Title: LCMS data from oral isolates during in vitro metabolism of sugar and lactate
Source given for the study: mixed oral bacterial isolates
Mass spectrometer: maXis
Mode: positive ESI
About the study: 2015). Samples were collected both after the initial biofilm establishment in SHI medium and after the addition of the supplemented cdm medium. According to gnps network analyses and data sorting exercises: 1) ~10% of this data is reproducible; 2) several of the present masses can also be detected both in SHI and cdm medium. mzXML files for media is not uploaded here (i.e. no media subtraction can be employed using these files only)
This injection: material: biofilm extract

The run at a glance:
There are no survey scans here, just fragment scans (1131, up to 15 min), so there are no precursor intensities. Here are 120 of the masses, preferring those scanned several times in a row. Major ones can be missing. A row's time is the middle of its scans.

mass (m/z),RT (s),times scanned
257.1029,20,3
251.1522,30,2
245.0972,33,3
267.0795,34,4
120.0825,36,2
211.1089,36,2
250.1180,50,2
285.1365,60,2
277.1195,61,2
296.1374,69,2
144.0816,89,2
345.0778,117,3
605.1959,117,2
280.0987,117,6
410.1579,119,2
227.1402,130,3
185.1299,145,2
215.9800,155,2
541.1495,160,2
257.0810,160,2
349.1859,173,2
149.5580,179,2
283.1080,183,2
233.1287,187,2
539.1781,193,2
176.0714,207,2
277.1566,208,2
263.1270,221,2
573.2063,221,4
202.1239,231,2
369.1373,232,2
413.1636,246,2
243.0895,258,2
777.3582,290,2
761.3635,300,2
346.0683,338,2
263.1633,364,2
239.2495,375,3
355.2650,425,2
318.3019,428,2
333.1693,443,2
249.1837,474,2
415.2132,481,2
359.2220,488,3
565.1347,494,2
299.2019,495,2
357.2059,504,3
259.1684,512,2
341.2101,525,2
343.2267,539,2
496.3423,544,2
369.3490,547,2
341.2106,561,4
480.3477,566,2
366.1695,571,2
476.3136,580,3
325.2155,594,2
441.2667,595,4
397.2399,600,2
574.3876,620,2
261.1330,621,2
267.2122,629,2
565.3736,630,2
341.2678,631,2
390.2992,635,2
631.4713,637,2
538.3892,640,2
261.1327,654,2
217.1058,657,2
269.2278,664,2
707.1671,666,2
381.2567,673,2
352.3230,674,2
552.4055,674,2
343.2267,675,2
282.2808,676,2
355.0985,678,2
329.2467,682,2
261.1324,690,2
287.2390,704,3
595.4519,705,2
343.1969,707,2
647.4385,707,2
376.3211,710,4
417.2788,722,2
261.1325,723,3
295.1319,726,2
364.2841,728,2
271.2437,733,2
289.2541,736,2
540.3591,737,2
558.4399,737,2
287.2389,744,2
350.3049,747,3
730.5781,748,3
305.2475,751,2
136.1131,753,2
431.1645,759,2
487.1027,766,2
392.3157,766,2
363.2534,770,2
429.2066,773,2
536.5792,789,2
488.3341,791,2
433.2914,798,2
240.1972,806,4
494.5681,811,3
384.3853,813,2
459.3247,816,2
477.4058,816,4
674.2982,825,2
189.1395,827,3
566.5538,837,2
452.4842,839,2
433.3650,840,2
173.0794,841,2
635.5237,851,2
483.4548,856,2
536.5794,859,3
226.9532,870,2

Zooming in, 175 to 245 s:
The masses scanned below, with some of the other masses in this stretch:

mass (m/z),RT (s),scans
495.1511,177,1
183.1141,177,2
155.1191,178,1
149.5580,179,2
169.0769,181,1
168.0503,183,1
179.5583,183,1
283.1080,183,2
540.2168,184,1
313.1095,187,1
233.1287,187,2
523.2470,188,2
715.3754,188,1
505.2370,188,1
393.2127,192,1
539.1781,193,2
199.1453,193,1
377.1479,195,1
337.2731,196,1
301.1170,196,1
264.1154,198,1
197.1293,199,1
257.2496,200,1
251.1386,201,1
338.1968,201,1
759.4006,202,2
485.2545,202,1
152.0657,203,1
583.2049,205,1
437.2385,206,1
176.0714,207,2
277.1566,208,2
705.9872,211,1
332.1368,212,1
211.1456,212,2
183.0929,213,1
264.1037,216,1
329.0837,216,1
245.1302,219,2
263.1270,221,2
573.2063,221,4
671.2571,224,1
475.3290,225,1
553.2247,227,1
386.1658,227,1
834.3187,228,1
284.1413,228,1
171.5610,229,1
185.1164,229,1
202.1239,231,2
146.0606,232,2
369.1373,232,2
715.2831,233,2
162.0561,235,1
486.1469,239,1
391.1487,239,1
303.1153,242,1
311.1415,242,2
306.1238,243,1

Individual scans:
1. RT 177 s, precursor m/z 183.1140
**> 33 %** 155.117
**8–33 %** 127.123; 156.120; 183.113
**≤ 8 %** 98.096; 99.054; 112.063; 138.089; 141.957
Composition C9H15N2O2+; not identified further.
Peaks: m/z 127.123 C7H15N2+ loss of C2O2 | m/z 155.117 C8H15N2O+ loss of CO | m/z 183.113 C9H15N2O2+ (precursor)

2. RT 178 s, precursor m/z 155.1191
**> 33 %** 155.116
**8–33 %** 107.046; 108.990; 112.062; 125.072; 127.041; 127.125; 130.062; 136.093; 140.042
Composition C8H15N2O+; not identified further. Possibly formed in the source.

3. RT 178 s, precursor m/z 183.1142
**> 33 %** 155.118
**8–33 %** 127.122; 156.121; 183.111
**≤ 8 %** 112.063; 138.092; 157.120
Composition C9H15N2O2+; not identified further.
Peaks: m/z 127.122 C7H15N2+ loss of C2O2 | m/z 138.092 C8H12NO+ loss of CH3NO | m/z 155.118 C8H15N2O+ loss of CO | m/z 183.111 C9H15N2O2+ (precursor)

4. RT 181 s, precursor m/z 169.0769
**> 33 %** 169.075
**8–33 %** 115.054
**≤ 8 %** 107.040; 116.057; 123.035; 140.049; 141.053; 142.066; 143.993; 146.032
C11H9N2+; most likely C11H8N2 as [M+H]+. No structure assigned.

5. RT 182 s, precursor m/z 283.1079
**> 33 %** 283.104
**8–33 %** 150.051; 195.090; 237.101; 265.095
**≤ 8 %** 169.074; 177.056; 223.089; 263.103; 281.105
Ion formula probably C16H15N2O3+.
Peaks: m/z 169.074 C11H9N2+ | m/z 195.090 C13H11N2+ loss of C3H4O3 | m/z 237.101 C15H13N2O+ loss of CH2O2 | m/z 265.095 C16H13N2O2+ loss of H2O | m/z 283.104 C16H15N2O3+ (precursor)

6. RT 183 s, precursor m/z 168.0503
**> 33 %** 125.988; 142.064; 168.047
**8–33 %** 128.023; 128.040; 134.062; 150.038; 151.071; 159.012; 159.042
Neutral losses: H2O to 150.038, H2S to 134.062. Formula: undetermined. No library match.

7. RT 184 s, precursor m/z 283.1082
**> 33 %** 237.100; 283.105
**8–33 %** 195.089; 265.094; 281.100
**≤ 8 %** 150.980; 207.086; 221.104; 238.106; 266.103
Ion formula probably C16H15N2O3+.

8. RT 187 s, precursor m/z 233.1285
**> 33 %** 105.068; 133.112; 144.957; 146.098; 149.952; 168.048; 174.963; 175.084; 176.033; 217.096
Ion formula probably C11H18N2NaO2+. This ion alone may not settle the call.

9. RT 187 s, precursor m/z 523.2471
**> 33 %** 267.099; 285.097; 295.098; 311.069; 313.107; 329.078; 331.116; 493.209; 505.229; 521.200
Neutral losses: H2O to 505.229. Formula: undetermined. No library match.

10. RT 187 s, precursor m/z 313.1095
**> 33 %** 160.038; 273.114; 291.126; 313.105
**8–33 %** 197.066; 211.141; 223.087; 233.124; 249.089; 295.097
Composition C18H17O5+; not identified further. This scan alone may not settle the call. Some main peaks are unassigned, so the spectrum may be mixed.

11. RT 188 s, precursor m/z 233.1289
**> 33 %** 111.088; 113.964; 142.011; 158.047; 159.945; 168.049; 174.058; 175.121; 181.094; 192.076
Ion formula probably C11H18N2NaO2+. This ion alone may not settle the call.

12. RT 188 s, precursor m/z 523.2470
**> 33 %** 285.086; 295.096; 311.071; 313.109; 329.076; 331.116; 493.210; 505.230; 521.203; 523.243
Neutral losses: H2O to 505.230. Formula: undetermined. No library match.

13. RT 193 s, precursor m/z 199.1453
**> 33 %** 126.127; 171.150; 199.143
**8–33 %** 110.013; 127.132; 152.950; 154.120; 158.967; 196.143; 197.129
Ion formula probably C10H19N2O2+. Some main peaks are unassigned, so the spectrum may be mixed.

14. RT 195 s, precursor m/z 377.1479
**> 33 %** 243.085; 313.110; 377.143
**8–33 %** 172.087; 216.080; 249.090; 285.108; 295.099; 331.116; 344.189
Tentatively Riboflavin, Cc1cc2nc3c(=O)[nH]c(=O)nc-3n(CC(O)C(O)C(O)CO)c2cc1C (C17H20N4O6, [M+H]+).
Peaks: m/z 172.087 C10H10N3+ | m/z 216.080 C16H10N+ | m/z 285.108 C12H17N2O6+ loss of C5H4N2 | m/z 313.110 C12H17N4O6+ loss of C5H4 | m/z 377.143 C17H21N4O6+ (precursor)
Chance of each structure for C17H20N4O6 [M+H]+: Riboflavin, Cc1cc2nc3c(=O)[nH]c(=O)nc-3n(CC(O)C(O)C(O)CO)c2cc1C 0.61 | Cc1ccc2c(nc3c(=O)[nH]c(=O)nc-3n2CC(O)C(O)C(O)CO)c1C 0.04 | none of these 0.35

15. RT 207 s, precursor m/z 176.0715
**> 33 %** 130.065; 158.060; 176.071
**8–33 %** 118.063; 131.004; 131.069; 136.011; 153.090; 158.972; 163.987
C10H10NO2+; most likely C10H9NO2 as [M+H]+. No structure assigned.

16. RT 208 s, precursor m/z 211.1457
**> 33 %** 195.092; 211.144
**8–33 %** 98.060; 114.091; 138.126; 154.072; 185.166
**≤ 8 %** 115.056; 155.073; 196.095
Ion formula probably C11H19N2O2+. This scan alone may not settle the call.

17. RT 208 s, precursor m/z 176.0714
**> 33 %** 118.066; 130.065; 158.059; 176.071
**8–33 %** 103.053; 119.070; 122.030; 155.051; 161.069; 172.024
C10H10NO2+; most likely C10H9NO2 as [M+H]+. No structure assigned.
Peaks: m/z 103.053 C8H7+ loss of C2H3NO2 | m/z 118.066 C8H8N+ loss of C2H2O2 | m/z 130.065 C9H8N+ loss of CH2O2 | m/z 158.059 C10H8NO+ loss of H2O | m/z 176.071 C10H10NO2+ (precursor)

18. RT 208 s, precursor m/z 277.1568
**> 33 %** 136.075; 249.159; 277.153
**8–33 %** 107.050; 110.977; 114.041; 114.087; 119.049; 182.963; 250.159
Composition C15H21N2O3+; not identified further. This scan alone may not settle the call.

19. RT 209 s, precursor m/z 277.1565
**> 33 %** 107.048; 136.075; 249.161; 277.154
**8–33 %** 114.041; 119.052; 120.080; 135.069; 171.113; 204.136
Likely Cyclo(Tyr-Leu), CC(C)CC1NC(=O)C(Cc2ccc(O)cc2)NC1=O or a close isomer (C15H20N2O3, [M+H]+).
Peaks: m/z 107.048 C7H7O+ | m/z 120.080 C8H10N+ | m/z 136.075 C8H10NO+ | m/z 171.113 C8H15N2O2+ | m/z 204.136 C13H18NO+ loss of C2H3NO2 | m/z 249.161 C14H21N2O2+ loss of CO | m/z 277.154 C15H21N2O3+ (precursor)

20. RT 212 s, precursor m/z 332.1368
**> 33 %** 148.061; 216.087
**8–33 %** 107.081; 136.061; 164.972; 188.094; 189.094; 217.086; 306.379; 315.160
C15H18N5O4+; most likely C15H17N5O4 as [M+H]+. No structure assigned.
Peaks: m/z 107.081 C3H11N2O2+ | m/z 216.087 C10H10N5O+
Chance of each structure for C15H17N5O4 [M+H]+: CC1OC(n2cnc3c(NCc4ccco4)ncnc32)C(O)C1O 0.19 | N6-MFF-dA, OCC1OC(n2cnc3c(NCc4ccco4)ncnc32)CC1O 0.14 | none of these 0.67

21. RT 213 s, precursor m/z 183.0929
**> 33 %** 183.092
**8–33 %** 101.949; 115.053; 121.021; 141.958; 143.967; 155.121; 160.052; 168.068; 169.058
Ion formula probably C12H11N2+. This scan alone may not settle the call.

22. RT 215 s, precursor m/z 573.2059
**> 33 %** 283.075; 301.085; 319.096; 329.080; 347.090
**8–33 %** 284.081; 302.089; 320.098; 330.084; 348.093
Candidate ion formulas, none certain: C35H29N2O6+ 0.13. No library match.

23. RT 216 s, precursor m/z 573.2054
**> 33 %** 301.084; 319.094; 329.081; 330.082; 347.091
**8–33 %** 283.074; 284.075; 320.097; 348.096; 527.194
Neutral losses: CH2O2 to 527.194. Candidate ion formulas, none certain: C26H39O10P2+ 0.13. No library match.

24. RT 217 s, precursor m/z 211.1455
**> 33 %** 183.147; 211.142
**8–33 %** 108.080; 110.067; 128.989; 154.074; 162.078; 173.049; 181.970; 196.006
Ion formula probably C11H19N2O2+.

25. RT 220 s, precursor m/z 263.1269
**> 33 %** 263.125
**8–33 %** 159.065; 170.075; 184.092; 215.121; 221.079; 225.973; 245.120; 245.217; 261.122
Neutral losses: C3H6 to 221.079, CH4S to 215.121. Formula: undetermined. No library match.

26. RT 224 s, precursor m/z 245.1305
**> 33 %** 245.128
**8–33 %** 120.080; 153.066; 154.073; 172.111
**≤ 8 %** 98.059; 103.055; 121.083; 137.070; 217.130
Composition C14H17N2O2+; not identified further.
Peaks: m/z 98.059 C5H8NO+ | m/z 103.055 C8H7+ | m/z 120.080 C8H10N+ | m/z 137.070 C7H9N2O+ | m/z 153.066 C7H9N2O2+ loss of C7H8 | m/z 172.111 C12H14N+ loss of C2H3NO2 | m/z 245.128 C14H17N2O2+ (precursor)

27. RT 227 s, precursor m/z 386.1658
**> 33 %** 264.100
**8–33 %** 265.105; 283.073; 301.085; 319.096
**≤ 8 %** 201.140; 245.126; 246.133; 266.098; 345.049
Candidate ion formulas, none certain: C21H24NO6+ 0.10. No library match.

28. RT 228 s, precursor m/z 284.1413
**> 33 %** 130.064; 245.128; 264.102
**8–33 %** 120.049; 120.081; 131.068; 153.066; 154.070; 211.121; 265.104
Composition C16H18N3O2+; not identified further. This scan alone may not settle the call.

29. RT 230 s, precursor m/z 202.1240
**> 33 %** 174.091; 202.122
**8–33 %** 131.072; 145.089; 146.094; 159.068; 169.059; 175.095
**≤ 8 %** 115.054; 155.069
Tentatively 6-ethoxy-2,4-dimethylquinoline, CCOc1ccc2nc(C)cc(C)c2c1 (C13H15NO, [M+H]+).
Peaks: m/z 115.054 C9H7+ loss of C4H9NO | m/z 174.091 C11H12NO+ loss of C2H4 | m/z 202.122 C13H16NO+ (precursor)
Chance of each structure for C13H15NO [M+H]+: 6-ethoxy-2,4-dimethylquinoline, CCOc1ccc2nc(C)cc(C)c2c1 0.63 | none of these 0.37

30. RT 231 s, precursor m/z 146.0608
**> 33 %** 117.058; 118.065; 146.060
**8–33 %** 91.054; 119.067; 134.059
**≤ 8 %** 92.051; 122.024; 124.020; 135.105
Composition C9H8NO+; not identified further.
Peaks: m/z 91.054 C7H7+ loss of C2HNO | m/z 92.051 C6H6N+ loss of C3H2O | m/z 118.065 C8H8N+ loss of CO | m/z 146.060 C9H8NO+ (precursor)

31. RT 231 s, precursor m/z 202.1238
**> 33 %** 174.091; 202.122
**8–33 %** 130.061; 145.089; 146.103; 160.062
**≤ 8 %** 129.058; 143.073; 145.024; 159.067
C13H16NO+; most likely C13H15NO as [M+H]+. No structure assigned.
Peaks: m/z 174.091 C11H12NO+ loss of C2H4 | m/z 202.122 C13H16NO+ (precursor)
Chance of each structure for C13H15NO [M+H]+: 6-ethoxy-2,4-dimethylquinoline, CCOc1ccc2nc(C)cc(C)c2c1 0.19 | none of these 0.81

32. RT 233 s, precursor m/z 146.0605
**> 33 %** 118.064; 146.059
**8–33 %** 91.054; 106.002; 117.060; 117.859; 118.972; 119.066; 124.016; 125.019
Composition C9H8NO+; not identified further.

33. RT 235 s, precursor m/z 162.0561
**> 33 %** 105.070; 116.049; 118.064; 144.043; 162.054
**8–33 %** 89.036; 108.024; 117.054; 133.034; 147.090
C9H8NO2+; most likely C9H7NO2 as [M+H]+. No structure assigned.

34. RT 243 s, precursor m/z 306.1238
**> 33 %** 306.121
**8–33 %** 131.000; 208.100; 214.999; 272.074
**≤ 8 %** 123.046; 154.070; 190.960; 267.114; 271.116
Ion formula probably C16H17N3NaO2+. This ion alone may not settle the call.

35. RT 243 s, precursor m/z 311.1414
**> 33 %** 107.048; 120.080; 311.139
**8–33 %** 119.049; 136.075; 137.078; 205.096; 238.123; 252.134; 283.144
Ion formula probably C18H19N2O3+.
Peaks: m/z 107.048 C7H7O+ | m/z 119.049 C8H7O+ | m/z 120.080 C8H10N+ | m/z 136.075 C8H10NO+ | m/z 205.096 C11H13N2O2+ | m/z 238.123 C16H16NO+ loss of C2H3NO2 | m/z 283.144 C17H19N2O2+ loss of CO | m/z 311.139 C18H19N2O3+ (precursor)
Chance of each structure for C18H18N2O3 [M+H]+: cyclo(L-Tyr-Phe), O=C1NC(Cc2ccc(O)cc2)C(=O)NC1Cc1ccccc1 0.20 | none of these 0.80

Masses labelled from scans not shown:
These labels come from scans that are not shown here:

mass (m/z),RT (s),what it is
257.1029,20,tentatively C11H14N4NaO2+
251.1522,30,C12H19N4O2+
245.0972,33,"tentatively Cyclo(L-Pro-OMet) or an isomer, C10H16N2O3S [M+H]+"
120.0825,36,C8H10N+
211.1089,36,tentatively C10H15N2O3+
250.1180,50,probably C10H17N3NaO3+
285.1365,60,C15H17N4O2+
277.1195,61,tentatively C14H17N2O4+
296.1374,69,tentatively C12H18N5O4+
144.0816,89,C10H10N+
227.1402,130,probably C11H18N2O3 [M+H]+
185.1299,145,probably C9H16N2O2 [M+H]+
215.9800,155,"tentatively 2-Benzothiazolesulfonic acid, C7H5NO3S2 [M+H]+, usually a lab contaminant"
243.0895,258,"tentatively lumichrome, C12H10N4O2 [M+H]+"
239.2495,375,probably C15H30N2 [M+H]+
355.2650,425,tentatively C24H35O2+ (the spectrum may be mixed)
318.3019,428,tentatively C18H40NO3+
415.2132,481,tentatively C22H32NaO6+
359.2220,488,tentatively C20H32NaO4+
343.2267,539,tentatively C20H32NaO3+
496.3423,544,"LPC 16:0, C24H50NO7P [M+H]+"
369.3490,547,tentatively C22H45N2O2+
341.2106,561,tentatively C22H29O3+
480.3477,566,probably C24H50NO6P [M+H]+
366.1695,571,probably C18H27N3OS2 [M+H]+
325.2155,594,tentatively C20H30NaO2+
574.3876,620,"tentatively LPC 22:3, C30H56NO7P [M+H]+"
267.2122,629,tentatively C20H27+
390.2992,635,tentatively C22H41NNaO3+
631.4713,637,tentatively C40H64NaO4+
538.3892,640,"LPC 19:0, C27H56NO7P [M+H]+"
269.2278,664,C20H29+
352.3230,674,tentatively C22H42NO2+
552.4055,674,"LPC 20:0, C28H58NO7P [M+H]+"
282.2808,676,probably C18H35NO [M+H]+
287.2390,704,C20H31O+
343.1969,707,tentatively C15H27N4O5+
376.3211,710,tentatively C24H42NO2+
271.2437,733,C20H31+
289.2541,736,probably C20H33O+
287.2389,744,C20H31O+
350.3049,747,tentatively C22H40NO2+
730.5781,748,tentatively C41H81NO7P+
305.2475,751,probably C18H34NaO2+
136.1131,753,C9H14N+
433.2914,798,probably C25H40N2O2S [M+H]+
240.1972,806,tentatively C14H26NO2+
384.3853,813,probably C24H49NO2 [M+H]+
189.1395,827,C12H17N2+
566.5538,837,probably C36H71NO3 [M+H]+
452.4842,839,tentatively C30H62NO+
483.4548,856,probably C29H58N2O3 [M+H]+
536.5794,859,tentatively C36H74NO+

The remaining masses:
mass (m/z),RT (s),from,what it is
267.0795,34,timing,probably [M+Na]+ of the molecule that gives 245.0972 (tentatively Cyclo(L-Pro-OMet) or an isomer)
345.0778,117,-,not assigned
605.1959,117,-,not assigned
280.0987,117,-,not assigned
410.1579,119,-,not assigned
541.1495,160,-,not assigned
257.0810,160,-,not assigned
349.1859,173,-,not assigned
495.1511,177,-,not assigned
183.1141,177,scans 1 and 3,C9H15N2O2+
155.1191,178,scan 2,probably C8H15N2O+
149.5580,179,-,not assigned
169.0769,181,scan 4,probably C11H8N2 [M+H]+
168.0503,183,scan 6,not assigned
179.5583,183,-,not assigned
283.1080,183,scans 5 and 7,tentatively C16H15N2O3+
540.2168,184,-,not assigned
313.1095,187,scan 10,probably C18H17O5+ (the spectrum may be mixed)
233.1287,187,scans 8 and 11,tentatively C11H18N2NaO2+
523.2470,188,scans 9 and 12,not assigned
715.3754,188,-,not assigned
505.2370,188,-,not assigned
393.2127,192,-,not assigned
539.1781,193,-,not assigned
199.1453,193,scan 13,tentatively C10H19N2O2+ (the spectrum may be mixed)
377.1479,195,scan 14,"tentatively Riboflavin, C17H20N4O6 [M+H]+"
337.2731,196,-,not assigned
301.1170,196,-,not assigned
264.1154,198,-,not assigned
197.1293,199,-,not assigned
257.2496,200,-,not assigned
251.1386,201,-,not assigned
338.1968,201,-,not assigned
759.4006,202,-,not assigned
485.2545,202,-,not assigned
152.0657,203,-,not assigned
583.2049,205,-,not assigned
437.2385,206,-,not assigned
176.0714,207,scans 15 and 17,probably C10H9NO2 [M+H]+
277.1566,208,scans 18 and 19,"likely Cyclo(Tyr-Leu) or an isomer, C15H20N2O3 [M+H]+"
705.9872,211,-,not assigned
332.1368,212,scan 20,probably C15H17N5O4 [M+H]+
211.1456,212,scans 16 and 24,tentatively C11H19N2O2+
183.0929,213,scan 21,tentatively C12H11N2+
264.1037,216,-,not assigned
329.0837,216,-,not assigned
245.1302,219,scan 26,C14H17N2O2+
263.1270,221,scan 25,not assigned
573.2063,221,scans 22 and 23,not assigned
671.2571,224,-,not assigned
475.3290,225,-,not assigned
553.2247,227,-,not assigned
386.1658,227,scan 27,not assigned
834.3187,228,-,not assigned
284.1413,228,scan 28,probably C16H18N3O2+
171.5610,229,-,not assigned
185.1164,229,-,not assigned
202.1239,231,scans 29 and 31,"tentatively 6-ethoxy-2,4-dimethylquinoline, C13H15NO [M+H]+"
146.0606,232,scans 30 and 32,C9H8NO+
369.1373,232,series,"likely an ethoxylated polymer, one of a series with steps of C2H4O"
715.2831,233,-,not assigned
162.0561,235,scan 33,probably C9H7NO2 [M+H]+
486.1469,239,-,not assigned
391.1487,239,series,"likely an ethoxylated polymer, one of a series with steps of C2H4O"
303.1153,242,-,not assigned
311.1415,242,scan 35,tentatively C18H19N2O3+
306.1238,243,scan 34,tentatively C16H17N3NaO2+
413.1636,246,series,"likely an ethoxylated polymer, one of a series with steps of C2H4O"
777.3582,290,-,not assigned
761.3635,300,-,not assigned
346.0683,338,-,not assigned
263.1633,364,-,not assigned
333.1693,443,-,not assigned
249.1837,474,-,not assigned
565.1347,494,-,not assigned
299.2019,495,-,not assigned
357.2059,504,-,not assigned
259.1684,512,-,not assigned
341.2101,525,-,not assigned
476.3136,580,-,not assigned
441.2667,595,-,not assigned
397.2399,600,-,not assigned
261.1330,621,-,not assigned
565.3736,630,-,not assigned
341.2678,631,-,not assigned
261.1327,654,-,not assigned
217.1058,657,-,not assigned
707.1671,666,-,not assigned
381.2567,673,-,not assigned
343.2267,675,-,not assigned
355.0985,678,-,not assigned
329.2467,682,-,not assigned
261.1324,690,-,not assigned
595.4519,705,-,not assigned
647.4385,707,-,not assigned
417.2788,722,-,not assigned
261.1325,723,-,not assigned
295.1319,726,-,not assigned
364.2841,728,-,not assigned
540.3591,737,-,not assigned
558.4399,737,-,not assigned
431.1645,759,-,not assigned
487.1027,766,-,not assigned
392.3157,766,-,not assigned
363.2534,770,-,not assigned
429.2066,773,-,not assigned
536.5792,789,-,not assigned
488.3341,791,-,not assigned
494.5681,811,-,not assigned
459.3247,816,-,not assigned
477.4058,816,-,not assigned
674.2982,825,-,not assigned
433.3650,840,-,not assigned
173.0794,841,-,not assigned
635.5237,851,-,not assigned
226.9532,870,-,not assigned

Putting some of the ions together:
- At 33 s, 2 masses probably come from one molecule, tentatively Cyclo(L-Pro-OMet) or an isomer (C10H16N2O3S): 245.0972 [M+H]+ and 267.0795 [M+Na]+.